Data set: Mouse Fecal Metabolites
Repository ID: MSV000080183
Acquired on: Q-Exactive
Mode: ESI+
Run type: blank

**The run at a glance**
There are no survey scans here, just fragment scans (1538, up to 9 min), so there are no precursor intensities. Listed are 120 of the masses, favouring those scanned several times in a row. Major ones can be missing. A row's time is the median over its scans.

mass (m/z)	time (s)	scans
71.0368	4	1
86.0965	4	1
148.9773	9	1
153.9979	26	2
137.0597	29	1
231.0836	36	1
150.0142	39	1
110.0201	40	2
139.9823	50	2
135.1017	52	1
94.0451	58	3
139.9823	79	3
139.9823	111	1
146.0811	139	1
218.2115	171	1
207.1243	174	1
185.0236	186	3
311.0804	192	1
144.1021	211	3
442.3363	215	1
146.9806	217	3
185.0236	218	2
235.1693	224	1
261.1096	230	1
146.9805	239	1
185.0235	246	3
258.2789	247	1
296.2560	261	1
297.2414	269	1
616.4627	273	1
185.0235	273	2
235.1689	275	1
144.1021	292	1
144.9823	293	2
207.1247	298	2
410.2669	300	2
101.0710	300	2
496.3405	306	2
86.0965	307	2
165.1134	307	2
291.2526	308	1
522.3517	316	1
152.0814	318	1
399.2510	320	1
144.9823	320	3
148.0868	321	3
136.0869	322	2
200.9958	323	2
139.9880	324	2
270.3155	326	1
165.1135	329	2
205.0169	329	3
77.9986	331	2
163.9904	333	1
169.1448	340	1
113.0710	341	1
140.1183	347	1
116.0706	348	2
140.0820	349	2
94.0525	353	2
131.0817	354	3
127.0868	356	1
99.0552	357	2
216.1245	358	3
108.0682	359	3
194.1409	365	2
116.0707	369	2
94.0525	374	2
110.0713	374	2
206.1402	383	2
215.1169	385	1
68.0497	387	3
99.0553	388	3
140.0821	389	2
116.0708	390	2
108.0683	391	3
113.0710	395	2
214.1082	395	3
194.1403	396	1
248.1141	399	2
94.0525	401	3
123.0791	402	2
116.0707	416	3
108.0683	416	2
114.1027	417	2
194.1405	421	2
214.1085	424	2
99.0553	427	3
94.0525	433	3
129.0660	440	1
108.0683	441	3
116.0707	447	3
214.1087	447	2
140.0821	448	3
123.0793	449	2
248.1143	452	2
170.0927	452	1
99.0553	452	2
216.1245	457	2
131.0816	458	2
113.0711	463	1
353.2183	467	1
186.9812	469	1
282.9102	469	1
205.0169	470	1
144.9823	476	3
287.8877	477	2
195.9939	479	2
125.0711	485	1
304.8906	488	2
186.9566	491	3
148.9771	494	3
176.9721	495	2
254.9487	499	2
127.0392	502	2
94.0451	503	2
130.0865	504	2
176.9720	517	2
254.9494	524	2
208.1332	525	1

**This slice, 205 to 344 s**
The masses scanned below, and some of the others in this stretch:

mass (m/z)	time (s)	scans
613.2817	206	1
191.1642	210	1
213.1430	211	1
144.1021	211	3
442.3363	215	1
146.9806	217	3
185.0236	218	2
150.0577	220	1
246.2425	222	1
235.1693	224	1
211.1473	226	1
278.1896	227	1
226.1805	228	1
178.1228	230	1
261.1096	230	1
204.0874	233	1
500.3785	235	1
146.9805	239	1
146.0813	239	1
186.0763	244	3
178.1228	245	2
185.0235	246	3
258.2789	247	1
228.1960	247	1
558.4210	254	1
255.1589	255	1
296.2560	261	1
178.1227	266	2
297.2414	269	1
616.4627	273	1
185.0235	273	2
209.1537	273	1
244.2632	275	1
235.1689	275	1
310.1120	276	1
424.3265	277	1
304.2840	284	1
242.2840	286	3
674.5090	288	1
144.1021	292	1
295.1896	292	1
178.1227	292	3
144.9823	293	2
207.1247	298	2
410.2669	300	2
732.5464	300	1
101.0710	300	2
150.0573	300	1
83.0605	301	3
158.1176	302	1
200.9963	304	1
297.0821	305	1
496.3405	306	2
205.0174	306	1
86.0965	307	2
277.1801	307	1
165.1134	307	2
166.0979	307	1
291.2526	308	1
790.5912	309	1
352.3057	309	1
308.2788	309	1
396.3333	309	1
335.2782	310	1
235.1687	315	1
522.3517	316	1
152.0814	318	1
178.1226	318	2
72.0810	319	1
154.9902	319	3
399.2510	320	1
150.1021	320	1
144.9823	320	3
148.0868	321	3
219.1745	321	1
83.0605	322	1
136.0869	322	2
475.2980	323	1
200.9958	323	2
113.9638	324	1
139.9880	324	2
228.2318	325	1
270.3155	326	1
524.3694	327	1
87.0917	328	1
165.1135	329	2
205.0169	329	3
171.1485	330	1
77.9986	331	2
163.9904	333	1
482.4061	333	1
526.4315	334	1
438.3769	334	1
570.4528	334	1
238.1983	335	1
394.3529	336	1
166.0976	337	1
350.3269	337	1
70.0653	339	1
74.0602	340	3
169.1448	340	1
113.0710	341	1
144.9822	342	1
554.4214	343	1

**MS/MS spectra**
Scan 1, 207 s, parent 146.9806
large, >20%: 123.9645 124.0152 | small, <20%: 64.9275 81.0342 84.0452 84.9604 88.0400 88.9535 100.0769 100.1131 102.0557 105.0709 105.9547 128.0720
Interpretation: Reads as inorganic or metal-containing ion. A better scan would help confirm this. Confidence 0.71.

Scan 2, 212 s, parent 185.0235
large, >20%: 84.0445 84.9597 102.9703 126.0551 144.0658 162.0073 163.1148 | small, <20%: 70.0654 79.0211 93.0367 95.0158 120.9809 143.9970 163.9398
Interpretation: No annotation.

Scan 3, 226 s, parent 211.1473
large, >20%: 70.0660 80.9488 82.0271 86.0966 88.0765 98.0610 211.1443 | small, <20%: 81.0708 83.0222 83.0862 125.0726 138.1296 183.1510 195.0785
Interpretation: [M+H]+ of C11H18N2O2; a weak lead is Cyclo(proline-leucine), CC(C)CC1NC(=O)C2CCCN2C1=O or something close to it. Confidence 0.62. Class: Carboxylic acids and derivatives.
Fragment ions: 211.1443 = precursor; 183.1510 = C10H19N2O+ (loss of CO); 138.1296 = C9H16N+ (loss of C2H3NO2); 125.0726 = C6H9N2O+ (loss of C5H10O); 98.0610 = C5H8NO+; 88.0765 = C4H10NO+; 86.0966 = C5H12N+; 83.0862 = C6H11+; 83.0222 = C3H3N2O+; 82.0271 = C4H4NO+; 81.0708 = C6H9+; 70.0660 = C4H8N+

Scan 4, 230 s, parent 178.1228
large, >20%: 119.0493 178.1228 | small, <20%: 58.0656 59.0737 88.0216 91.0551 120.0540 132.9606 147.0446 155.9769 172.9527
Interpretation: Composition C11H16NO+; not identified further. Confidence 1.00.
Candidates for C11H16NO [M]+, with the chance of each: (3-formylphenyl)methyl-trimethylazanium, C[N+](C)(C)Cc1cccc(C=O)c1, p=28%; (2-formylphenyl)methyl-trimethylazanium, C[N+](C)(C)Cc1ccccc1C=O, p=27%; trimethyl(phenacyl)azanium, C[N+](C)(C)CC(=O)c1ccccc1, p=16%; (4-formylphenyl)methyl-trimethylazanium, C[N+](C)(C)Cc1ccc(C=O)cc1, p=4%; something else, p=25%
Fragment ions: 178.1228 = precursor; 119.0493 = C8H7O+ (loss of C3H9N); 91.0551 = C7H7+ (loss of C4H9NO); 58.0656 = C3H8N+

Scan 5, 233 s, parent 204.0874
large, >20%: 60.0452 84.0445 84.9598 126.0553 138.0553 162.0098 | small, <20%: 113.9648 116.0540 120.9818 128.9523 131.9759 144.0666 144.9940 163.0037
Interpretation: Composition C8H14NO5+; not identified further. May be an in-source fragment. Confidence 1.00.
Fragment ions: 144.0666 = C6H10NO3+ (loss of C2H4O2); 138.0553 = C7H8NO2+; 126.0553 = C6H8NO2+ (loss of C2H6O3); 84.0445 = C4H6NO+; 60.0452 = C2H6NO+

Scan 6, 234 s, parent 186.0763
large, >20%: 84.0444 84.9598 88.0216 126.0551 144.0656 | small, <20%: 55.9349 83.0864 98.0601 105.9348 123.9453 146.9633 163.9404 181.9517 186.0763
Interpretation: Composition C8H12NO4+; not identified further. May be an in-source fragment. Confidence 1.00.
Fragment ions: 186.0763 = precursor; 144.0656 = C6H10NO3+ (loss of C2H2O); 126.0551 = C6H8NO2+ (loss of C2H4O2); 98.0601 = C5H8NO+ (loss of C3H4O3); 84.0444 = C4H6NO+; 83.0864 = C6H11+

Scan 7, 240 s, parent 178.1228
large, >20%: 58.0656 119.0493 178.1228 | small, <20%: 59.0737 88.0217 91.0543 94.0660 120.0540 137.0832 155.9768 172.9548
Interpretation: Composition C11H16NO+; not identified further. Confidence 1.00. Class: Benzene and substituted derivatives.
Candidates for C11H16NO [M]+, with the chance of each: (3-formylphenyl)methyl-trimethylazanium, C[N+](C)(C)Cc1cccc(C=O)c1, p=28%; (2-formylphenyl)methyl-trimethylazanium, C[N+](C)(C)Cc1ccccc1C=O, p=27%; trimethyl(phenacyl)azanium, C[N+](C)(C)CC(=O)c1ccccc1, p=16%; (4-formylphenyl)methyl-trimethylazanium, C[N+](C)(C)Cc1ccc(C=O)cc1, p=4%; something else, p=25%
Fragment ions: 178.1228 = precursor; 119.0493 = C8H7O+ (loss of C3H9N); 91.0543 = C7H7+ (loss of C4H9NO); 58.0656 = C3H8N+

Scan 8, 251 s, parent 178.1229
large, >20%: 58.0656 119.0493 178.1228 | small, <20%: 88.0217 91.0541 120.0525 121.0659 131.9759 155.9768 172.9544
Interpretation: Composition C11H16NO+; not identified further. Confidence 1.00.
Candidates for C11H16NO [M]+, with the chance of each: (3-formylphenyl)methyl-trimethylazanium, C[N+](C)(C)Cc1cccc(C=O)c1, p=28%; (2-formylphenyl)methyl-trimethylazanium, C[N+](C)(C)Cc1ccccc1C=O, p=27%; trimethyl(phenacyl)azanium, C[N+](C)(C)CC(=O)c1ccccc1, p=16%; (4-formylphenyl)methyl-trimethylazanium, C[N+](C)(C)Cc1ccc(C=O)cc1, p=4%; something else, p=25%
Fragment ions: 178.1228 = precursor; 119.0493 = C8H7O+ (loss of C3H9N); 91.0541 = C7H7+ (loss of C4H9NO); 58.0656 = C3H8N+

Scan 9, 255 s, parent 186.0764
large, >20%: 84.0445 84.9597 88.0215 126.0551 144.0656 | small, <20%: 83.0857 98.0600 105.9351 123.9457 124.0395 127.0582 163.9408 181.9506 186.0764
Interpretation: Composition C8H12NO4+; not identified further. Confidence 1.00.
Candidates for C8H13NO5 [M+H-H2O]+, with the chance of each: CC(=O)NC1C2OCC(O2)C(O)C1O, p=16%; something else, p=84%
Fragment ions: 186.0764 = precursor; 144.0656 = C6H10NO3+ (loss of C2H2O); 126.0551 = C6H8NO2+ (loss of C2H4O2); 124.0395 = C6H6NO2+ (loss of C2H6O2); 98.0600 = C5H8NO+ (loss of C3H4O3); 84.0445 = C4H6NO+; 83.0857 = C6H11+

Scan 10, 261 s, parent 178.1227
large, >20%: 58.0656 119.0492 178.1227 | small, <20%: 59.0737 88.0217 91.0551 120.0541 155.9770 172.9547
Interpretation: Composition C11H16NO+; not identified further. Confidence 1.00.
Candidates for C11H16NO [M]+, with the chance of each: (3-formylphenyl)methyl-trimethylazanium, C[N+](C)(C)Cc1cccc(C=O)c1, p=28%; (2-formylphenyl)methyl-trimethylazanium, C[N+](C)(C)Cc1ccccc1C=O, p=27%; trimethyl(phenacyl)azanium, C[N+](C)(C)CC(=O)c1ccccc1, p=16%; (4-formylphenyl)methyl-trimethylazanium, C[N+](C)(C)Cc1ccc(C=O)cc1, p=4%; something else, p=25%
Fragment ions: 178.1227 = precursor; 119.0492 = C8H7O+ (loss of C3H9N); 91.0551 = C7H7+ (loss of C4H9NO); 58.0656 = C3H8N+

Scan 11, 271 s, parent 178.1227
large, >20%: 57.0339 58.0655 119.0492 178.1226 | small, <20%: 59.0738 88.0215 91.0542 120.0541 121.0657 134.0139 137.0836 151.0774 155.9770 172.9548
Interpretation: Composition C11H16NO+; not identified further. Confidence 1.00.
Candidates for C11H16NO [M]+, with the chance of each: (3-formylphenyl)methyl-trimethylazanium, C[N+](C)(C)Cc1cccc(C=O)c1, p=27%; (2-formylphenyl)methyl-trimethylazanium, C[N+](C)(C)Cc1ccccc1C=O, p=27%; trimethyl(phenacyl)azanium, C[N+](C)(C)CC(=O)c1ccccc1, p=16%; (4-formylphenyl)methyl-trimethylazanium, C[N+](C)(C)Cc1ccc(C=O)cc1, p=4%; something else, p=26%
Fragment ions: 178.1226 = precursor; 119.0492 = C8H7O+ (loss of C3H9N); 91.0542 = C7H7+ (loss of C4H9NO); 58.0655 = C3H8N+; 57.0339 = C3H5O+

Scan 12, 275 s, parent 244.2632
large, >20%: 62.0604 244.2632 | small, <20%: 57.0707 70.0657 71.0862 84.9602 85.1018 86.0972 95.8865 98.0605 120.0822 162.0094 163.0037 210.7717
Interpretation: Ion C15H34NO+, likely [M+H]+ of C15H33NO; structure open. Confidence 0.72.
Candidates for C15H33NO [M+H]+, with the chance of each: 2-(tridecan-2-ylamino)ethanol, CCCCCCCCCCCC(C)NCCO, p=12%; something else, p=88%
Fragment ions: 244.2632 = precursor; 86.0972 = C5H12N+; 85.1018 = C6H13+; 71.0862 = C5H11+; 70.0657 = C4H8N+; 62.0604 = C2H8NO+; 57.0707 = C4H9+

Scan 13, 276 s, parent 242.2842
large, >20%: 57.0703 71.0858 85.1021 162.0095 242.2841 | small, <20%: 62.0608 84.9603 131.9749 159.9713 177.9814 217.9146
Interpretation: Composition C16H36N+; not identified further. Confidence 1.00. Class: Organonitrogen compounds.
Fragment ions: 242.2841 = precursor; 85.1021 = C6H13+; 71.0858 = C5H11+; 57.0703 = C4H9+

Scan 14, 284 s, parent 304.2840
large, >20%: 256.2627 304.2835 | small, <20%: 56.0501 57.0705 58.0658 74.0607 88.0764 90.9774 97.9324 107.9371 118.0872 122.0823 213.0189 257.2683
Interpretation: [M+H]+ of C17H37NO3; a weak lead is N,N-bis(2-hydroxyethyl)tridecan-1-amine oxide, CCCCCCCCCCCCC[N+]([O-])(CCO)CCO or something close to it. Confidence 0.52.
Fragment ions: 304.2835 = precursor; 256.2627 = C16H34NO+ (loss of CH4O2); 122.0823 = C4H12NO3+; 118.0872 = C5H12NO2+; 88.0764 = C4H10NO+; 74.0607 = C3H8NO+; 58.0658 = C3H8N+; 57.0705 = C4H9+; 56.0501 = C3H6N+

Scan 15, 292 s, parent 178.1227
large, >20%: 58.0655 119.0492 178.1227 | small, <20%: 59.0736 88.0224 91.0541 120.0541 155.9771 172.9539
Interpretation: Composition C11H16NO+; not identified further. Confidence 1.00. Class: Benzene and substituted derivatives.
Candidates for C11H16NO [M]+, with the chance of each: (3-formylphenyl)methyl-trimethylazanium, C[N+](C)(C)Cc1cccc(C=O)c1, p=28%; (2-formylphenyl)methyl-trimethylazanium, C[N+](C)(C)Cc1ccccc1C=O, p=27%; trimethyl(phenacyl)azanium, C[N+](C)(C)CC(=O)c1ccccc1, p=16%; (4-formylphenyl)methyl-trimethylazanium, C[N+](C)(C)Cc1ccc(C=O)cc1, p=4%; something else, p=25%
Fragment ions: 178.1227 = precursor; 119.0492 = C8H7O+ (loss of C3H9N); 91.0541 = C7H7+ (loss of C4H9NO); 58.0655 = C3H8N+

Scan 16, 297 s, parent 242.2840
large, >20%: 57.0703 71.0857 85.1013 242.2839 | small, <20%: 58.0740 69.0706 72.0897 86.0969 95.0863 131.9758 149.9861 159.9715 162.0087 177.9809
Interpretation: Composition C16H36N+; not identified further. Confidence 1.00. Class: Organonitrogen compounds.
Fragment ions: 242.2839 = precursor; 86.0969 = C5H12N+; 85.1013 = C6H13+; 71.0857 = C5H11+; 69.0706 = C5H9+; 57.0703 = C4H9+

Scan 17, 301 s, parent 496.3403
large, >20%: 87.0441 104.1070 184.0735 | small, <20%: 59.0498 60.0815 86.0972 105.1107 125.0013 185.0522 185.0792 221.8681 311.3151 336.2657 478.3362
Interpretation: LPC 16:0, C24H50NO7P, [M+H]+; lysophosphatidylcholine by its class-specific fragments.
Fragment ions: 184.0735 = C5H15NO4P+; 125.0013 = C2H6O4P+; 104.1070 = C5H14NO+; 87.0441 = C4H7O2+; 86.0972 = C5H12N+; 59.0498 = C3H7O+

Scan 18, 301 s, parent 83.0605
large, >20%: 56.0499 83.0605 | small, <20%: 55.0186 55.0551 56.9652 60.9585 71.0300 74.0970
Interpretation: Ion C4H7N2+, likely [M+H]+ of C4H6N2; structure open. Confidence 0.93.
Candidates for C4H6N2 [M+H]+, with the chance of each: Fomepizole, Cc1cn[nH]c1, p=32%; 4-methylimidazole, Cc1cnc[nH]1, p=9%; something else, p=59%
Fragment ions: 83.0605 = precursor; 56.0499 = C3H6N+ (loss of HCN)

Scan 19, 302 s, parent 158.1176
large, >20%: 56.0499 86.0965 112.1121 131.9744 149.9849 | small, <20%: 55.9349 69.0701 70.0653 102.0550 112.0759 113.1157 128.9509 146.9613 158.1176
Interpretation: Composition C8H16NO2+; not identified further. Confidence 0.99.
Fragment ions: 158.1176 = precursor; 112.1121 = C7H14N+ (loss of CH2O2); 112.0759 = C6H10NO+ (loss of C2H6O); 102.0550 = C4H8NO2+ (loss of C4H8); 86.0965 = C5H12N+ (loss of C3H4O2); 70.0653 = C4H8N+ (loss of C4H8O2); 69.0701 = C5H9+ (loss of C3H7NO2); 56.0499 = C3H6N+

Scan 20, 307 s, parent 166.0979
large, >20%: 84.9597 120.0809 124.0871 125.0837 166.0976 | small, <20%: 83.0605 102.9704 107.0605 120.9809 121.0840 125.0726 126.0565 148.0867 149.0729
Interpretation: Ion C8H12N3O+, likely [M+H]+ of C8H11N3O; structure open.

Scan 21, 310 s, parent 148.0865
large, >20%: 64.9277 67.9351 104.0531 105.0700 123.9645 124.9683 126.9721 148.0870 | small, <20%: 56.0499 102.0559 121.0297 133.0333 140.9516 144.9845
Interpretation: Ion formula probably C8H10N3+. A better scan would help confirm this. Some main peaks are unassigned, so the spectrum may be mixed.

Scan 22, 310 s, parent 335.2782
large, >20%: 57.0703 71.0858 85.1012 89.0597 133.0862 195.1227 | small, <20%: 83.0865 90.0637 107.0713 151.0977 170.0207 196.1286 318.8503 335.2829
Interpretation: [M+H]+ of C18H38O5; a weak lead is 2-[2-[2-(2-decoxyethoxy)ethoxy]ethoxy]ethanol, CCCCCCCCCCOCCOCCOCCOCCO or something close to it. Confidence 0.70.
Fragment ions: 335.2829 = precursor; 195.1227 = C8H19O5+; 151.0977 = C6H15O4+; 107.0713 = C4H11O3+; 85.1012 = C6H13+; 83.0865 = C6H11+; 71.0858 = C5H11+; 57.0703 = C4H9+

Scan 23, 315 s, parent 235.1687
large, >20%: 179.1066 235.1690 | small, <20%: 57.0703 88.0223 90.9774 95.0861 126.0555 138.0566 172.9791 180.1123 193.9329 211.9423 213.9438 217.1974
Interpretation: [M+H]+ of C15H22O2, probably 3,5-Ditert-butyl-4-hydroxybenzaldehyde, CC(C)(C)c1cc(C=O)cc(C(C)(C)C)c1O. A better scan would help confirm this. Confidence 0.80.
Candidates for C15H22O2 [M+H]+, with the chance of each: 3,5-Ditert-butyl-4-hydroxybenzaldehyde, CC(C)(C)c1cc(C=O)cc(C(C)(C)C)c1O, p=80%; 3,5-Di-tert-butylsalicylaldehyde, CC(C)(C)c1cc(C=O)c(O)c(C(C)(C)C)c1, p=7%; something else, p=13%
Fragment ions: 235.1690 = precursor; 179.1066 = C11H15O2+ (*c1cc(C=O)cc(C(C)(C)C)c1O); 95.0861 = C7H11+; 57.0703 = C4H9+ (*C(C)(C)C)

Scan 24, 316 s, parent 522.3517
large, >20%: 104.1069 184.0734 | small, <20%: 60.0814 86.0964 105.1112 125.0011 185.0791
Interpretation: Composition C26H53NO7P+; not identified further. A better scan would help confirm this. Confidence 0.94.
Fragment ions: 184.0734 = C5H15NO4P+; 104.1069 = C5H14NO+; 86.0964 = C5H12N+; 60.0814 = C3H10N+

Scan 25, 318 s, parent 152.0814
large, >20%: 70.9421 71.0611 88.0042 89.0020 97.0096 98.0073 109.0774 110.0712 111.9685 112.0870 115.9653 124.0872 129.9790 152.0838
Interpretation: Ion C7H10N3O+, likely [M+H]+ of C7H9N3O; structure open.

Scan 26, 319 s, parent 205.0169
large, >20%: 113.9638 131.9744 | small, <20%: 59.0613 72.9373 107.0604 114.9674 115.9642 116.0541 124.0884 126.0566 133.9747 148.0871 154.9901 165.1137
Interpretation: Reads as inorganic or metal-containing ion. A better scan would help confirm this. Confidence 0.78.

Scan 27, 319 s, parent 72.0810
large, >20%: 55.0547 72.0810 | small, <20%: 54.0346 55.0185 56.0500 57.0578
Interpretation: Ion C4H10N+, likely [M+H]+ of C4H9N; structure open. Confidence 0.85.
Fragment ions: 72.0810 = precursor; 56.0500 = C3H6N+ (loss of CH4); 55.0547 = C4H7+ (loss of NH3)

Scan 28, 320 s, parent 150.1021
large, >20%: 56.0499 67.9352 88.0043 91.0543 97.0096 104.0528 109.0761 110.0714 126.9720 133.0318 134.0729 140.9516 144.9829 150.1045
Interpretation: Ion formula probably C8H12N3+. A better scan would help confirm this.

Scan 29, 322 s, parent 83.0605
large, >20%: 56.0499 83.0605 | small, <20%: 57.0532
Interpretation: Ion C4H7N2+, likely [M+H]+ of C4H6N2; structure open. Confidence 0.83.
Candidates for C4H6N2 [M+H]+, with the chance of each: Fomepizole, Cc1cn[nH]c1, p=15%; 4-methylimidazole, Cc1cnc[nH]1, p=8%; 1-Methylimidazole, Cn1ccnc1, p=8%; 2-Methylimidazole, Cc1ncc[nH]1, p=4%; something else, p=65%
Fragment ions: 83.0605 = precursor; 56.0499 = C3H6N+ (loss of HCN)

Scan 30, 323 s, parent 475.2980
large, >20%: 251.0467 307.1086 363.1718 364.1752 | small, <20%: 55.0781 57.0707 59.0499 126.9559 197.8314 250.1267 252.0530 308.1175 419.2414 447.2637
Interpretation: Ion C28H44O4P+, likely [M+H]+ of C28H43O4P; structure open. Confidence 0.90.
Fragment ions: 363.1718 = C20H28O4P+; 307.1086 = C16H20O4P+; 57.0707 = C4H9+

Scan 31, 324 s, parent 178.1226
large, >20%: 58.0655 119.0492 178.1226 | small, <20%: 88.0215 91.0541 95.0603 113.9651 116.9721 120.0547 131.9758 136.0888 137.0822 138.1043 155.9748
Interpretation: Ion C11H16NO+, likely [M]+ of C11H16NO; structure open. Confidence 0.81.
Candidates for C11H16NO [M]+, with the chance of each: trimethyl(phenacyl)azanium, C[N+](C)(C)CC(=O)c1ccccc1, p=16%; (3-formylphenyl)methyl-trimethylazanium, C[N+](C)(C)Cc1cccc(C=O)c1, p=4%; (2-formylphenyl)methyl-trimethylazanium, C[N+](C)(C)Cc1ccccc1C=O, p=3%; something else, p=77%
Fragment ions: 178.1226 = precursor; 119.0492 = C8H7O+ (loss of C3H9N); 91.0541 = C7H7+ (loss of C4H9NO); 58.0655 = C3H8N+

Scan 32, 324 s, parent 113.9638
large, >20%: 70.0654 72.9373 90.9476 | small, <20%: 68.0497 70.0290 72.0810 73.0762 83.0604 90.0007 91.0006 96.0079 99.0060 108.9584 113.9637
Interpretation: Likely iron adduct ion: FeC2H4NO+. Confidence 0.97.

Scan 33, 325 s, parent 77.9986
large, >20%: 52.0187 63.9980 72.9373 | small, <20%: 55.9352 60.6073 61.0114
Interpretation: Reads as inorganic or metal-containing ion. A better scan would help confirm this. Confidence 0.78.

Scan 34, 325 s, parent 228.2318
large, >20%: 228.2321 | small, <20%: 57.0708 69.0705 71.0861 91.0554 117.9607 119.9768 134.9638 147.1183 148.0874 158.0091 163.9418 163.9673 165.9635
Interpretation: Ion formula probably C14H30NO+. A better scan would help confirm this.

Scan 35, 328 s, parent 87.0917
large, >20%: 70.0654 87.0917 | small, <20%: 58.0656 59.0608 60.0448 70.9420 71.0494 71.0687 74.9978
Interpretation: [M+H]+ of C4H10N2; best candidate, uncertain: Piperazine, C1CNCCN1. Confidence 0.70.
Candidates for C4H10N2 [M+H]+, with the chance of each: Piperazine, C1CNCCN1, p=70%; pyrrolidin-3-amine, NC1CCNC1, p=4%; something else, p=26%
Fragment ions: 87.0917 = precursor; 70.0654 = C4H8N+ (loss of NH3); 59.0608 = C2H7N2+ (loss of C2H4); 58.0656 = C3H8N+ (loss of CH3N)

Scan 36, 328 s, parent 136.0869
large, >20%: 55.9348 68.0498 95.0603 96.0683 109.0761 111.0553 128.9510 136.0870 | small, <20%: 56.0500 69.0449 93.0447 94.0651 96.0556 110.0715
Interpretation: Ion formula probably C7H10N3+. Confidence 0.87.
Fragment ions: 136.0870 = precursor; 110.0715 = C5H8N3+ (loss of C2H2); 109.0761 = C6H9N2+ (loss of HCN); 96.0556 = C4H6N3+ (loss of C3H4); 95.0603 = C5H7N2+ (loss of C2H3N); 94.0651 = C6H8N+ (loss of CH2N2); 93.0447 = C5H5N2+ (loss of C2H5N); 69.0449 = C3H5N2+ (loss of C4H5N); 68.0498 = C4H6N+ (loss of C3H4N2); 56.0500 = C3H6N+ (loss of C4H4N2)

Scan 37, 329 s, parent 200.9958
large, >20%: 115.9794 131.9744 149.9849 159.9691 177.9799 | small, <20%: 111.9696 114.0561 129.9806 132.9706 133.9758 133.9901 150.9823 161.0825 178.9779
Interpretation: Reads as inorganic or metal-containing ion. Confidence 0.80.

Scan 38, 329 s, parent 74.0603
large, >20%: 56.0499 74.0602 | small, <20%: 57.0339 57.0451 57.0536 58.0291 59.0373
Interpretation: Ion C3H8NO+, likely [M+H]+ of C3H7NO; structure open. Confidence 0.96.
Candidates for C3H7NO [M+H]+, with the chance of each: Aminoacetone, CC(=O)CN, p=42%; Acetone oxime, CC(C)=NO, p=6%; N-Methylacetamide, CNC(C)=O, p=3%; 3-Aminopropanal, NCCC=O, p=3%; something else, p=46%
Fragment ions: 74.0602 = precursor; 58.0291 = C2H4NO+ (loss of CH4); 57.0339 = C3H5O+ (loss of NH3); 56.0499 = C3H6N+ (loss of H2O)

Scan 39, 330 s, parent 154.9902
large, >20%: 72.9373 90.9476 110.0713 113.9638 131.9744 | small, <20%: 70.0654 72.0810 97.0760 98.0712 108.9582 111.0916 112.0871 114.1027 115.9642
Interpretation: Reads as inorganic or metal-containing ion. Confidence 0.80.

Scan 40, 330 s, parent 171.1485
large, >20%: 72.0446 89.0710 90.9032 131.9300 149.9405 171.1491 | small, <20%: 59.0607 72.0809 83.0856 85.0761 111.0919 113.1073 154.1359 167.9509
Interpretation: Ion C9H19N2O+, likely [M+H]+ of C9H18N2O; structure open. Confidence 0.96.
Fragment ions: 171.1491 = precursor; 113.1073 = C6H13N2+ (loss of C3H6O); 111.0919 = C6H11N2+ (loss of C3H8O); 89.0710 = C3H9N2O+ (loss of C6H10); 85.0761 = C4H9N2+ (loss of C5H10O); 83.0856 = C6H11+ (loss of C3H8N2O); 72.0809 = C4H10N+ (loss of C5H9NO); 72.0446 = C3H6NO+ (loss of C6H13N); 59.0607 = C2H7N2+

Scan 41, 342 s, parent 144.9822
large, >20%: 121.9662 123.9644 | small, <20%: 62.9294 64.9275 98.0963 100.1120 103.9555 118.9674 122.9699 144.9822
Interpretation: Reads as inorganic or metal-containing ion. Confidence 0.80.

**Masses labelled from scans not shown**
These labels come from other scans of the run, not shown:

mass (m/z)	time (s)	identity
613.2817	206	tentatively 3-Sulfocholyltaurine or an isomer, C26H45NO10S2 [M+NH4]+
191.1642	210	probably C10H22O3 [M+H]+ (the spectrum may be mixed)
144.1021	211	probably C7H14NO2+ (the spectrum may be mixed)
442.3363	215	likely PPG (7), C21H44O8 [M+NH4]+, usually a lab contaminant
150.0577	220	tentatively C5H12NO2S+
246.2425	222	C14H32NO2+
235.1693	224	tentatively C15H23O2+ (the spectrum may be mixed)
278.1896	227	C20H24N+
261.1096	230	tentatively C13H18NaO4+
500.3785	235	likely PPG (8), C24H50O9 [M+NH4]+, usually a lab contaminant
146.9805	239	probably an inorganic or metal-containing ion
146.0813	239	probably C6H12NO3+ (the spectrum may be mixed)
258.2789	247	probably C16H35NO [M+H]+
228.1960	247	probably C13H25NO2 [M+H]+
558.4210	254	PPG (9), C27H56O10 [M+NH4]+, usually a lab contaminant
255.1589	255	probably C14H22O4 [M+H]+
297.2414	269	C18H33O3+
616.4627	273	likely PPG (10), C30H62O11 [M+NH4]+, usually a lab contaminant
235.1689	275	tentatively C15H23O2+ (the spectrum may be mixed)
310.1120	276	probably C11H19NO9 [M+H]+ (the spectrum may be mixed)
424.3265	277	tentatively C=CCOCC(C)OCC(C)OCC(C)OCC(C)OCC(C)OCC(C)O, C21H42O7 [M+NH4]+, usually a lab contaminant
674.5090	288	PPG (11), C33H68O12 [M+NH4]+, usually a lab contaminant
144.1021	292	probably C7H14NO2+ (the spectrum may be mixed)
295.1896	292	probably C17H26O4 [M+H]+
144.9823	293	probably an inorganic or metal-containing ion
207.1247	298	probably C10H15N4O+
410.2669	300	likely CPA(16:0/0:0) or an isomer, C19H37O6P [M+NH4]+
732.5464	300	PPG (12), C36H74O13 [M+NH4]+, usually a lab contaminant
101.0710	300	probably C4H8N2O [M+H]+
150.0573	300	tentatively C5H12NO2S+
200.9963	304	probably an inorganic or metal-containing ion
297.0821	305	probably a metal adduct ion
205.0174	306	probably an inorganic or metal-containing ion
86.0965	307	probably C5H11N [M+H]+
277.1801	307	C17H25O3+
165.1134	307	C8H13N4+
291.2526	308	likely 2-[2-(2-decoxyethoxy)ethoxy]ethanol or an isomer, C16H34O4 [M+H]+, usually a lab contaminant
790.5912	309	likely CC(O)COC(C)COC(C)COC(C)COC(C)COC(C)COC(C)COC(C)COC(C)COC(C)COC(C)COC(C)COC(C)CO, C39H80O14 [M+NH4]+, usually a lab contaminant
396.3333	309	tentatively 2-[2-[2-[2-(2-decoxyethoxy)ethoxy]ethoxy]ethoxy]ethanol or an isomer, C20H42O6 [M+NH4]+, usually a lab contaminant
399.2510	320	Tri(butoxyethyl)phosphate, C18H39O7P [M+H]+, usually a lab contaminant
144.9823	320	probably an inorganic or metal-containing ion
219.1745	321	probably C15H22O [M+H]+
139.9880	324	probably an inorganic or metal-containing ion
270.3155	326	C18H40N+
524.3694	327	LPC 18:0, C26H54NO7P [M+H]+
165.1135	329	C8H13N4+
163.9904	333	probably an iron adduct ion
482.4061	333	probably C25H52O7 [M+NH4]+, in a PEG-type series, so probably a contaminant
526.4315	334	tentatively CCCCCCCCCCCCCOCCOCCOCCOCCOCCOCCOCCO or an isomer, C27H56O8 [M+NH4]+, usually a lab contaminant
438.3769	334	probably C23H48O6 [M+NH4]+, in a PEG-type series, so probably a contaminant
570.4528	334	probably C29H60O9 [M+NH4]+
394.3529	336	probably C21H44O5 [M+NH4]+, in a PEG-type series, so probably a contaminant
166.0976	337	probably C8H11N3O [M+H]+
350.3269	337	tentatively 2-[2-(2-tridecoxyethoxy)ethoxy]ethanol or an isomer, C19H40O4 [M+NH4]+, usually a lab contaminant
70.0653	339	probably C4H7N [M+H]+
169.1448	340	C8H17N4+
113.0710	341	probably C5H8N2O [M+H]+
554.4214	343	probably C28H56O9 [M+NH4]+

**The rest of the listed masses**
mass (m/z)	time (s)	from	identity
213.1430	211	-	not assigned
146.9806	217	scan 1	probably an inorganic or metal-containing ion
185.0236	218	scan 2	not assigned
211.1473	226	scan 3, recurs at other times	tentatively Cyclo(proline-leucine) or an isomer, C11H18N2O2 [M+H]+ (perhaps background, or a peak's tail)
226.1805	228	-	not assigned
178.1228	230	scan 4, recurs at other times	C11H16NO+ (perhaps background, or a peak's tail)
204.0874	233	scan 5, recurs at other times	C8H14NO5+ (perhaps background, or a peak's tail)
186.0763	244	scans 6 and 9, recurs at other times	C8H12NO4+ (perhaps background, or a peak's tail)
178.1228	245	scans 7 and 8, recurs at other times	C11H16NO+ (perhaps background, or a peak's tail)
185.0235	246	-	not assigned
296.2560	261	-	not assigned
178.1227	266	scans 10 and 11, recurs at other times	C11H16NO+ (perhaps background, or a peak's tail)
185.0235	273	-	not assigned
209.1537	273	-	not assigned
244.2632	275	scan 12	probably C15H33NO [M+H]+
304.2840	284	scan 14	tentatively N,N-bis(2-hydroxyethyl)tridecan-1-amine oxide or an isomer, C17H37NO3 [M+H]+, usually a lab contaminant
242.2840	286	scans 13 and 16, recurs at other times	C16H36N+ (perhaps background, or a peak's tail)
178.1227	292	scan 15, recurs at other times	C11H16NO+ (perhaps background, or a peak's tail)
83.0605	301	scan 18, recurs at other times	probably C4H6N2 [M+H]+ (perhaps background, or a peak's tail)
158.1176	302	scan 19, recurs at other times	C8H16NO2+ (perhaps background, or a peak's tail)
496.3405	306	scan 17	LPC 16:0, C24H50NO7P [M+H]+
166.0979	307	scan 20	probably C8H11N3O [M+H]+
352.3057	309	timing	probably [M+NH4]+ of the molecule that gives 335.2782 (C18H38O5), usually a lab contaminant
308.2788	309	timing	probably [M+NH4]+ of the molecule that gives 291.2526 (likely 2-[2-(2-decoxyethoxy)ethoxy]ethanol or an isomer), usually a lab contaminant
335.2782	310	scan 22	tentatively 2-[2-[2-(2-decoxyethoxy)ethoxy]ethoxy]ethanol or an isomer, C18H38O5 [M+H]+, usually a lab contaminant
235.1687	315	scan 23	likely 3,5-Ditert-butyl-4-hydroxybenzaldehyde, C15H22O2 [M+H]+, usually a lab contaminant
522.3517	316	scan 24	probably C26H53NO7P+
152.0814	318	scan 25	probably C7H9N3O [M+H]+
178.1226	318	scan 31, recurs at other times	probably C11H16NO [M]+ (perhaps background, or a peak's tail)
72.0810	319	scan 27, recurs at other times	probably C4H9N [M+H]+ (perhaps background, or a peak's tail)
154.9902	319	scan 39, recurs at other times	probably an inorganic or metal-containing ion (perhaps background, or a peak's tail)
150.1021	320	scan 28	tentatively C8H12N3+
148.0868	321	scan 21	tentatively C8H10N3+ (the spectrum may be mixed)
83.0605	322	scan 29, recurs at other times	probably C4H6N2 [M+H]+ (perhaps background, or a peak's tail)
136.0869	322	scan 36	tentatively C7H10N3+
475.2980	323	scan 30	probably C28H43O4P [M+H]+
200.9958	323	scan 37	probably an inorganic or metal-containing ion
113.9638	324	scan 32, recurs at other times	probably an iron adduct ion (perhaps background, or a peak's tail)
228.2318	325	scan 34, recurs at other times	tentatively C14H30NO+ (perhaps background, or a peak's tail)
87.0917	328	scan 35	tentatively Piperazine, C4H10N2 [M+H]+
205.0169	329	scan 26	probably an inorganic or metal-containing ion
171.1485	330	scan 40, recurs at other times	probably C9H18N2O [M+H]+ (perhaps background, or a peak's tail)
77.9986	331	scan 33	probably an inorganic or metal-containing ion
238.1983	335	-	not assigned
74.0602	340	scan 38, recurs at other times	probably C3H7NO [M+H]+ (perhaps background, or a peak's tail)
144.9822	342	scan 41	probably an inorganic or metal-containing ion

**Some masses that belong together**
- At 308 s, 2 masses probably come from one molecule, likely 2-[2-(2-decoxyethoxy)ethoxy]ethanol or an isomer (C16H34O4), usually a lab contaminant: 291.2526 [M+H]+ and 308.2788 [M+NH4]+.
- At 310 s, 2 masses probably come from one molecule, tentatively 2-[2-[2-(2-decoxyethoxy)ethoxy]ethoxy]ethanol or an isomer (C18H38O5), usually a lab contaminant: 335.2782 [M+H]+ and 352.3057 [M+NH4]+.